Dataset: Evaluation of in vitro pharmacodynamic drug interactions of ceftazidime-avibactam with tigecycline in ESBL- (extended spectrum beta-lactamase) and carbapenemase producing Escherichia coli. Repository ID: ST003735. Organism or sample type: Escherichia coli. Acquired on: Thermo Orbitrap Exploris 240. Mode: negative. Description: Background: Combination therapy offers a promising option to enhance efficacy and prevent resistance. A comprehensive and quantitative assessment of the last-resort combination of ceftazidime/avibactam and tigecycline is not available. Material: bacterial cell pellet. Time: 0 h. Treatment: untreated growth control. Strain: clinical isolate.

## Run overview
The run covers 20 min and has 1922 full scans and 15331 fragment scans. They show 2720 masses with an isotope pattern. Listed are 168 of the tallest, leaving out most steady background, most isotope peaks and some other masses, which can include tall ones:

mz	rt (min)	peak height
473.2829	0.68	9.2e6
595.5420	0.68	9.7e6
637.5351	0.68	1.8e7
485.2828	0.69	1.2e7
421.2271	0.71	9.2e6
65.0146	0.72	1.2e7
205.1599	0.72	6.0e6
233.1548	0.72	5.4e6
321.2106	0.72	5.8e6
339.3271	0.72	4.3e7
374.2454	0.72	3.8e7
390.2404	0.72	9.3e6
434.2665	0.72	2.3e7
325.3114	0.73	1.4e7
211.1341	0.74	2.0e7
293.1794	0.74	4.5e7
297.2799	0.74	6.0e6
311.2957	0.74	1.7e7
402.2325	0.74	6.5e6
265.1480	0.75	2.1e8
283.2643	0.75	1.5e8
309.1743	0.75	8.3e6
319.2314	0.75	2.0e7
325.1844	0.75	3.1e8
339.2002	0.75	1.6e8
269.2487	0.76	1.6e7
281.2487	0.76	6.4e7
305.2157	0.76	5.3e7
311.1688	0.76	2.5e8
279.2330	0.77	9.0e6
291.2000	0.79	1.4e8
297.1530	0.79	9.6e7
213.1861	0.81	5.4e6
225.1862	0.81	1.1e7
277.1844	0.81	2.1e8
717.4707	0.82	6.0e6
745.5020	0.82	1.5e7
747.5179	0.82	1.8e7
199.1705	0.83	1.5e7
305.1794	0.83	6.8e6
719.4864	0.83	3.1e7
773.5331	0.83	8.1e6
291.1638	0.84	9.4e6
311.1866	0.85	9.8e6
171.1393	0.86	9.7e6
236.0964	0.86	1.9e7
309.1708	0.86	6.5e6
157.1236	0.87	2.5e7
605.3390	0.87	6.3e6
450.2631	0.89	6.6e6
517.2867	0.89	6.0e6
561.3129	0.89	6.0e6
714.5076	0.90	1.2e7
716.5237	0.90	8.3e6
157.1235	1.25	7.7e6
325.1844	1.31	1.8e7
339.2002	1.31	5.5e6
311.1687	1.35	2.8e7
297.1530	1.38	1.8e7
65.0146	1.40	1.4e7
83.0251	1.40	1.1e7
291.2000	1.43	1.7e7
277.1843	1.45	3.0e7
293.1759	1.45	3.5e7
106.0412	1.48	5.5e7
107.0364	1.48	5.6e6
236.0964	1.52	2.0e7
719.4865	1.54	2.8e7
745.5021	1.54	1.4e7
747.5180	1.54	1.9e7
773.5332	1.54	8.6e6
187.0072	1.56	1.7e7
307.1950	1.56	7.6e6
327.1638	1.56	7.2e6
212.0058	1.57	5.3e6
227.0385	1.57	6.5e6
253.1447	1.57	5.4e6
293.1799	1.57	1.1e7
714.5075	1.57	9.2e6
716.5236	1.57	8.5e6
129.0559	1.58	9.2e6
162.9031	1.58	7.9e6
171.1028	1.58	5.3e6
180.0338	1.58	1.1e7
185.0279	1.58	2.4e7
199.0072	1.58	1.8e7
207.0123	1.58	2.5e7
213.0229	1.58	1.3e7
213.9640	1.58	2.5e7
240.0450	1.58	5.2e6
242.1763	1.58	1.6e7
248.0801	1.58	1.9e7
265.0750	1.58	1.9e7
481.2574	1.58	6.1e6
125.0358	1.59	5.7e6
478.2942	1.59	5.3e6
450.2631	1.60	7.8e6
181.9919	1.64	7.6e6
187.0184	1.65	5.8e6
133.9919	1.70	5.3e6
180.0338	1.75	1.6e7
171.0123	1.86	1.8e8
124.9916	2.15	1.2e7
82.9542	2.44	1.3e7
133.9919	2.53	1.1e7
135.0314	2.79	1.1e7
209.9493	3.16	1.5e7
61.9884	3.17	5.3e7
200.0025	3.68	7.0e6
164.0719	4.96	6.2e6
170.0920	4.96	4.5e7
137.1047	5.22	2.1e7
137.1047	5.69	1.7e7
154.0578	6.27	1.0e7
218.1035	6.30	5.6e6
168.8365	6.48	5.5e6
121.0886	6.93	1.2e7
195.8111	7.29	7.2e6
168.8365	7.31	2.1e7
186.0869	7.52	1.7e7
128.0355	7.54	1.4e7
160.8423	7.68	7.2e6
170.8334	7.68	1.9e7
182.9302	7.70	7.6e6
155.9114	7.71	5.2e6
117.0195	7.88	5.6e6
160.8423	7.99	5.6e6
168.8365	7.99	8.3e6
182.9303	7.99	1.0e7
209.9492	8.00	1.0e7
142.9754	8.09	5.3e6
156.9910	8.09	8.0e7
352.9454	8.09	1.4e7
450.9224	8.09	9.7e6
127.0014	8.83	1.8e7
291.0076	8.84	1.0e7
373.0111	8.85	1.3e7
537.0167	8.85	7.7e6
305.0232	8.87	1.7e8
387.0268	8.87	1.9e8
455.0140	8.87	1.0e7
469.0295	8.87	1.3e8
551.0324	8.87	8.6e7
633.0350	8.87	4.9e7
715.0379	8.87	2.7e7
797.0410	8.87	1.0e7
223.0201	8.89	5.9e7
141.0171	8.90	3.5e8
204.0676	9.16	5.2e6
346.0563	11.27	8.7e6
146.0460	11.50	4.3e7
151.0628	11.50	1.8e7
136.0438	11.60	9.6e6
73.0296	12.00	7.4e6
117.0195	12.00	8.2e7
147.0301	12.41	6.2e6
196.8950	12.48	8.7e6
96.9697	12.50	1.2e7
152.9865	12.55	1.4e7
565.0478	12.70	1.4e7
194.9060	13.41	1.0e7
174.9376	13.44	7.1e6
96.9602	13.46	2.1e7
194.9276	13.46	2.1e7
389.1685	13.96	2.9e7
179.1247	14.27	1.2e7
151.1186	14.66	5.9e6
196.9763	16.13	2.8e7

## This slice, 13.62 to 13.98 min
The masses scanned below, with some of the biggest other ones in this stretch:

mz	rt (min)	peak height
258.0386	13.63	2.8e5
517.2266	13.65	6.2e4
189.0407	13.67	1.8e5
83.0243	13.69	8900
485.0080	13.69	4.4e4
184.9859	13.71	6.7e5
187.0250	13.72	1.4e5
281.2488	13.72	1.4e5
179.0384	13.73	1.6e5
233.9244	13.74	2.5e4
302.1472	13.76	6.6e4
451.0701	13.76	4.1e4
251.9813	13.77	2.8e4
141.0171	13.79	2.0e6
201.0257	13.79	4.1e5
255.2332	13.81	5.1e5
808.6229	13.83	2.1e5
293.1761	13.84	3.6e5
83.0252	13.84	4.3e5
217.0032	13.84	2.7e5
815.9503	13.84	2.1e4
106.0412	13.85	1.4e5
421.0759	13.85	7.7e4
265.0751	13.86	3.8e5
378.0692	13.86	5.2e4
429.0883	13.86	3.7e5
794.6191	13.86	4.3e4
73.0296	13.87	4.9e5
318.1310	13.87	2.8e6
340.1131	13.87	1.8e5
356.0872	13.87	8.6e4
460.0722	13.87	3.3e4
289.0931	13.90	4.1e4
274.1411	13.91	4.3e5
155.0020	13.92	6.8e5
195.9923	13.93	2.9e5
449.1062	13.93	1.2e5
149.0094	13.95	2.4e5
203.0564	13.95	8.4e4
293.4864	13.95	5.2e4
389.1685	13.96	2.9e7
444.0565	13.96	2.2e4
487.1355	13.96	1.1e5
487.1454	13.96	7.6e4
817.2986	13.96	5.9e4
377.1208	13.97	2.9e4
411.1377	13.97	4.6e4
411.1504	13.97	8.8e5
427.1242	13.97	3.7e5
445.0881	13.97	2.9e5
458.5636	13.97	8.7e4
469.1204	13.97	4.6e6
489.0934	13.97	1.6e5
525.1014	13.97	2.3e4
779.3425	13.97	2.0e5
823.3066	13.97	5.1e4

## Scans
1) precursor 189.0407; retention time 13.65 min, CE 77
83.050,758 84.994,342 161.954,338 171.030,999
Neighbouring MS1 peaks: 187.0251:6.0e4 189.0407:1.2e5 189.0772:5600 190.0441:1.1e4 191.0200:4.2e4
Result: C7H9O6-; most likely C7H10O6 as [M-H]-. No structure assigned. Confidence 0.90.
Peaks:
  83.050: C5H7O- (loss of C2H2O5)
  84.994: C3HO3- (loss of C4H8O3)
  171.030: C7H7O5- (loss of H2O)
Structure candidates for C7H10O6 [M-H]-, most likely first:
  3-carboxyadipic acid, O=C(O)CCC(CC(=O)O)C(=O)O 0.26
  3-Dehydroquinic acid, O=C1CC(O)(C(=O)O)CC(O)C1O 0.04
  other 0.70

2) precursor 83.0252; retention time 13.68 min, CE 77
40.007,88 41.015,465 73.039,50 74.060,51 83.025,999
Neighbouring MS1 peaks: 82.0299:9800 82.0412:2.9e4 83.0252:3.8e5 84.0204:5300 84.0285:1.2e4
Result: C3H3N2O-; most likely C3H4N2O as [M-H]-. No structure assigned. Confidence 0.98.

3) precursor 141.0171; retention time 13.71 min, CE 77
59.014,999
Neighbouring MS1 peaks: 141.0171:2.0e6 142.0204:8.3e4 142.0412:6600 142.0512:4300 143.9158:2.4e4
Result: The ion is C4H6NaO4-. This ion alone may not settle the call. Confidence 0.91.
Peaks:
  59.014: C2H3O2- (loss of C2H3NaO2)

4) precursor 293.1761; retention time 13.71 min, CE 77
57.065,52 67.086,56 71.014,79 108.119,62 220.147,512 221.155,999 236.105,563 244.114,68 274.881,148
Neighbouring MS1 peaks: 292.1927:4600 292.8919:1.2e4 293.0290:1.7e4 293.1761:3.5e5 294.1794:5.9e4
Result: Level 4: C17H25O4-.
Peaks:
  71.014: C3H3O2-
  220.147: C14H20O2-•
  221.155: C14H21O2- (loss of C3H4O2)
  236.105: C13H16O4-•

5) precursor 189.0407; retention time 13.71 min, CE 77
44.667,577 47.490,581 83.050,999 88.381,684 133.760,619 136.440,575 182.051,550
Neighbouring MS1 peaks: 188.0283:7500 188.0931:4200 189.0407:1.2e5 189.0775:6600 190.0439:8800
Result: The ion is C7H9O6-. A better scan would help confirm this. Much of the strong signal is not assigned to this ion.

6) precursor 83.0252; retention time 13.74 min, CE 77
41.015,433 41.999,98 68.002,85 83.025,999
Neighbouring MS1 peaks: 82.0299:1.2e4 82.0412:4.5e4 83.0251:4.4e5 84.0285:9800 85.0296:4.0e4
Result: C3H3N2O-; most likely C3H4N2O as [M-H]-. No structure assigned. Confidence 0.99.
Peaks:
  41.999: CNO- (loss of C2H3N)
  68.002: C2N2O-•
  83.025: C3H3N2O- (precursor)
Structure candidates for C3H4N2O [M-H]-, most likely first:
  N-cyanoacetamide, CC(=O)NC#N 0.37
  other 0.63

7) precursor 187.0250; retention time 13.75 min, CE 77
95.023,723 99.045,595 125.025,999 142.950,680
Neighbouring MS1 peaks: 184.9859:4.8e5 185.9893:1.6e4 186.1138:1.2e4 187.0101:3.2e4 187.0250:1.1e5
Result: The ion is C7H7O6-. Confidence 1.00.
Peaks:
  99.045: C5H7O2- (loss of C2O4)
  125.025: C6H5O3- (loss of CH2O3)

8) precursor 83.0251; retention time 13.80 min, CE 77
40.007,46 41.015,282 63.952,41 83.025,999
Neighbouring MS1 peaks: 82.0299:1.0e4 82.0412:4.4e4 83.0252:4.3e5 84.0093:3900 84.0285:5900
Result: The ion is C3H3N2O-. Confidence 1.00.
Structure candidates for C3H4N2O [M-H]-, most likely first:
  1,3-Dihydroimidazol-2-one, O=c1[nH]cc[nH]1 0.28
  Cyanoacetamide, N#CCC(N)=O 0.05
  4H-1,3-oxazol-5-imine, N=C1CN=CO1 0.04
  other 0.63

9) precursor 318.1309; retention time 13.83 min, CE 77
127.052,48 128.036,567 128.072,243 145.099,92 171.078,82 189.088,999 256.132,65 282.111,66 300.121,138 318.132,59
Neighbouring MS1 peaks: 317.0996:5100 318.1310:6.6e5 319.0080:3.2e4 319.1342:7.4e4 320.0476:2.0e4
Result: The ion is C12H20N3O7-. Confidence 1.00. Class: Carboxylic acids and derivatives.
Peaks:
  127.052: C5H7N2O2- (loss of C7H13NO5)
  128.036: C5H6NO3- (loss of C7H14N2O4)
  128.072: C6H10NO2- (loss of C6H10N2O5)
  145.099: C6H13N2O2- (loss of C6H7NO5)
  171.078: C7H11N2O3- (loss of C5H9NO4)
  189.088: C7H13N2O4- (loss of C5H7NO3)
  300.121: C12H18N3O6- (loss of H2O)
  318.132: C12H20N3O7- (precursor)

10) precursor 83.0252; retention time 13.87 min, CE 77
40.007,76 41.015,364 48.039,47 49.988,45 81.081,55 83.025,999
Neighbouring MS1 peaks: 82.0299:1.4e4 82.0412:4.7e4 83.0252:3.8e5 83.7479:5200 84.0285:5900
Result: The ion is C3H3N2O-. Confidence 1.00.
Structure candidates for C3H4N2O [M-H]-, most likely first:
  1,3-Dihydroimidazol-2-one, O=c1[nH]cc[nH]1 0.28
  4H-1,3-oxazol-5-imine, N=C1CN=CO1 0.05
  Cyanoacetamide, N#CCC(N)=O 0.04
  other 0.63

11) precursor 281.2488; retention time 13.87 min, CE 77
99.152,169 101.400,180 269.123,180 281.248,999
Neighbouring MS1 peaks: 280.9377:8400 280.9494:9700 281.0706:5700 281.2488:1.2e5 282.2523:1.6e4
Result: The ion is C18H33O2-. A better scan would help confirm this.

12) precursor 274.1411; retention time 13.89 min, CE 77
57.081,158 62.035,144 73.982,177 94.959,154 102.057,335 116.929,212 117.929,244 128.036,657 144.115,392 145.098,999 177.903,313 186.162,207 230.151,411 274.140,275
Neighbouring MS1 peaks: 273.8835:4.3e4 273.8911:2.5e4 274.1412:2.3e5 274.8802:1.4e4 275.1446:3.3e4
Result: [M-H]- of C11H21N3O5; a weak lead is lysylglutamic acid, NCCCCC(N)C(=O)NC(CCC(=O)O)C(=O)O or something close to it. Confidence 0.67. Class: Carboxylic acids and derivatives.
Peaks:
  102.057: C4H8NO2- (loss of C7H12N2O3)
  128.036: C5H6NO3- (loss of C6H14N2O2)
  144.115: C6H14N3O- (loss of C5H6O4)
  145.098: C6H13N2O2- (loss of C5H7NO3)
  186.162: C9H20N3O- (loss of C2O4)
  230.151: C10H20N3O3- (loss of CO2)
  274.140: C11H20N3O5- (precursor)

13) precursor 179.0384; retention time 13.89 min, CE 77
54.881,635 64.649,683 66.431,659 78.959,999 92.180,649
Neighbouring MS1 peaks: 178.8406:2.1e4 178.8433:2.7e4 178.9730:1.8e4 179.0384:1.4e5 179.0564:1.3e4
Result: Ion formula probably C6H11O4S-. A better scan would help confirm this. Much of the strong signal is not assigned to this ion.

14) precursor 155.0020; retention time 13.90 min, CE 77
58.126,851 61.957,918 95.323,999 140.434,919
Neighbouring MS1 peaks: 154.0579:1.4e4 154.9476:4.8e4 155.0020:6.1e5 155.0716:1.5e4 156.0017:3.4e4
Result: Ion formula probably C3H7O5S-. A better scan would help confirm this.

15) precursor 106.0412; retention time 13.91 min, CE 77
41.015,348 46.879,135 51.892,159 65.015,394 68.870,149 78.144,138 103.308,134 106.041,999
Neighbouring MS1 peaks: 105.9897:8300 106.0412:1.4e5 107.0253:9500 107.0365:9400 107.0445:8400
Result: C5H4N3-; most likely C5H5N3 as [M-H]-. No structure assigned. Confidence 0.99.
Peaks:
  65.015: C3HN2- (loss of C2H3N)
  106.041: C5H4N3- (precursor)

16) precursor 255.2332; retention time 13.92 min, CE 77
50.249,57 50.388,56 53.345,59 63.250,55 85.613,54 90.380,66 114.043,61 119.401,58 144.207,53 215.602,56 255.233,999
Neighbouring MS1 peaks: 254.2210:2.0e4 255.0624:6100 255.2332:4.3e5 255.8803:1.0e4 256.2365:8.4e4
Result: The ion is C16H31O2-. A better scan would help confirm this.

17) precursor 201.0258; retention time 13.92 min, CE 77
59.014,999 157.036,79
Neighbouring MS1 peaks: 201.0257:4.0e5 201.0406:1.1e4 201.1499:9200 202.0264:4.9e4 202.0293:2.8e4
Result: Tentative formulas, best first: C5H13O4S2- 0.12.

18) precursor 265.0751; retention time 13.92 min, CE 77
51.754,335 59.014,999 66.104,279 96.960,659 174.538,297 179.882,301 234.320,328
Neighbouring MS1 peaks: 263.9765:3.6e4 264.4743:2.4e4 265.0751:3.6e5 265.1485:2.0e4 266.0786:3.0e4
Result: Ion formula probably C10H17O6S-. Confidence 0.89.
Peaks:
  59.014: C2H3O2-
  96.960: HO4S- (loss of C10H16O2)

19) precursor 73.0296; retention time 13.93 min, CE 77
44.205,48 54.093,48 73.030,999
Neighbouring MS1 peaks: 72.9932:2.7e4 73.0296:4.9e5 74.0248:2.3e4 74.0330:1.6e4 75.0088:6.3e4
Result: The ion is C3H5O2-. A better scan would help confirm this.

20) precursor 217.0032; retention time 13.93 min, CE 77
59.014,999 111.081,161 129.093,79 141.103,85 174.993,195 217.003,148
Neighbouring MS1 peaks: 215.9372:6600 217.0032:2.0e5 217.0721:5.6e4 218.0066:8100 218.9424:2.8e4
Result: Tentative formulas, best first: C4H11O6P2- 0.16; C5H5N4O4S- 0.08. Neutral losses: C2H2O to 174.993.

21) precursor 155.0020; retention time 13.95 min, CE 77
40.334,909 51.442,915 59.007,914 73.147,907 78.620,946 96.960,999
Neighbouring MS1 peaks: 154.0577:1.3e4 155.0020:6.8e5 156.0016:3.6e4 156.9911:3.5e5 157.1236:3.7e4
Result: Ion formula probably C3H7O5S-. A better scan would help confirm this. Much of the strong signal is not assigned to this ion.

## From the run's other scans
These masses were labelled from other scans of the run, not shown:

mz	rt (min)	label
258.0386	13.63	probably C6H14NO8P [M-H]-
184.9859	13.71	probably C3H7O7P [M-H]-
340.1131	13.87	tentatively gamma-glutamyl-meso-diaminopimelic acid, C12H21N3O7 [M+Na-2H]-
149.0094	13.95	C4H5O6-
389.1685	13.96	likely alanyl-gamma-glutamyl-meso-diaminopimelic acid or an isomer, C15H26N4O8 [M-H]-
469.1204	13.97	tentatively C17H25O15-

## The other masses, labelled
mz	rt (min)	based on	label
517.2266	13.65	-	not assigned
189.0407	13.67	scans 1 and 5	probably C7H10O6 [M-H]-
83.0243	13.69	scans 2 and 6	probably C3H4N2O [M-H]-
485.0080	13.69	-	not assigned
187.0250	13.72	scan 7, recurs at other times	C7H7O6- (perhaps background, or a peak's tail)
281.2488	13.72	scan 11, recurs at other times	probably C18H33O2- (perhaps background, or a peak's tail)
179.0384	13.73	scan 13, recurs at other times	tentatively C6H11O4S- (the spectrum may be mixed) (perhaps background, or a peak's tail)
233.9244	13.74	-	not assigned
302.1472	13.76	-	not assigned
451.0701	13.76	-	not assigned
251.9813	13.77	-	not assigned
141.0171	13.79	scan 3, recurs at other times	probably C4H6NaO4- (perhaps background, or a peak's tail)
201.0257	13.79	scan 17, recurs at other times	not assigned (perhaps background, or a peak's tail)
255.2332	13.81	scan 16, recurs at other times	probably C16H31O2- (perhaps background, or a peak's tail)
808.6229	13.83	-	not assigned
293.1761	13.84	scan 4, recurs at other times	C17H25O4- (perhaps background, or a peak's tail)
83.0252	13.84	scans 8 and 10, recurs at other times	C3H3N2O- (perhaps background, or a peak's tail)
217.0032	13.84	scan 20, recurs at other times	not assigned (perhaps background, or a peak's tail)
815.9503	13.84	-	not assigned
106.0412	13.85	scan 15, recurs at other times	probably C5H5N3 [M-H]- (perhaps background, or a peak's tail)
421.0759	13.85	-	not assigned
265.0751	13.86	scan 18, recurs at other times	tentatively C10H17O6S- (perhaps background, or a peak's tail)
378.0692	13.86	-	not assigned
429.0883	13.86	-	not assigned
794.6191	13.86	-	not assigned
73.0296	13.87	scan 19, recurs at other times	probably C3H5O2- (perhaps background, or a peak's tail)
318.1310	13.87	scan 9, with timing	probably [M-H]- of the molecule that gives 340.1131 (tentatively gamma-glutamyl-meso-diaminopimelic acid)
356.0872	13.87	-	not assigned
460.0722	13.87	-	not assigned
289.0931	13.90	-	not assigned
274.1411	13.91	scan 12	tentatively lysylglutamic acid or an isomer, C11H21N3O5 [M-H]-
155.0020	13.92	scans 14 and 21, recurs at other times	tentatively C3H7O5S- (perhaps background, or a peak's tail)
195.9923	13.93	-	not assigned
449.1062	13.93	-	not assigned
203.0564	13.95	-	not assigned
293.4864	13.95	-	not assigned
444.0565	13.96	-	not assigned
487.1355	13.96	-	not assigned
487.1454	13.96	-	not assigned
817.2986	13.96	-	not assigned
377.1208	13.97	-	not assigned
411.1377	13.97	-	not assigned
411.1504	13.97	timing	probably [M+Na-2H]- of the molecule that gives 389.1685 (C15H26N4O8)
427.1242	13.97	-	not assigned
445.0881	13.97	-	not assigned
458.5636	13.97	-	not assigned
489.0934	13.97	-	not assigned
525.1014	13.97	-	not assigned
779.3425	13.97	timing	probably [2M-H]- of the molecule that gives 389.1685 (C15H26N4O8)
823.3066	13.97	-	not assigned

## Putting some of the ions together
- At 13.87 min, 2 masses probably come from one molecule, tentatively gamma-glutamyl-meso-diaminopimelic acid (C12H21N3O7): 340.1131 [M+Na-2H]- and 318.1310 [M-H]-.
- At 13.96 min, 3 masses probably come from one molecule, likely alanyl-gamma-glutamyl-meso-diaminopimelic acid or an isomer (C15H26N4O8): 389.1685 [M-H]-, 411.1504 [M+Na-2H]- and 779.3425 [2M-H]-.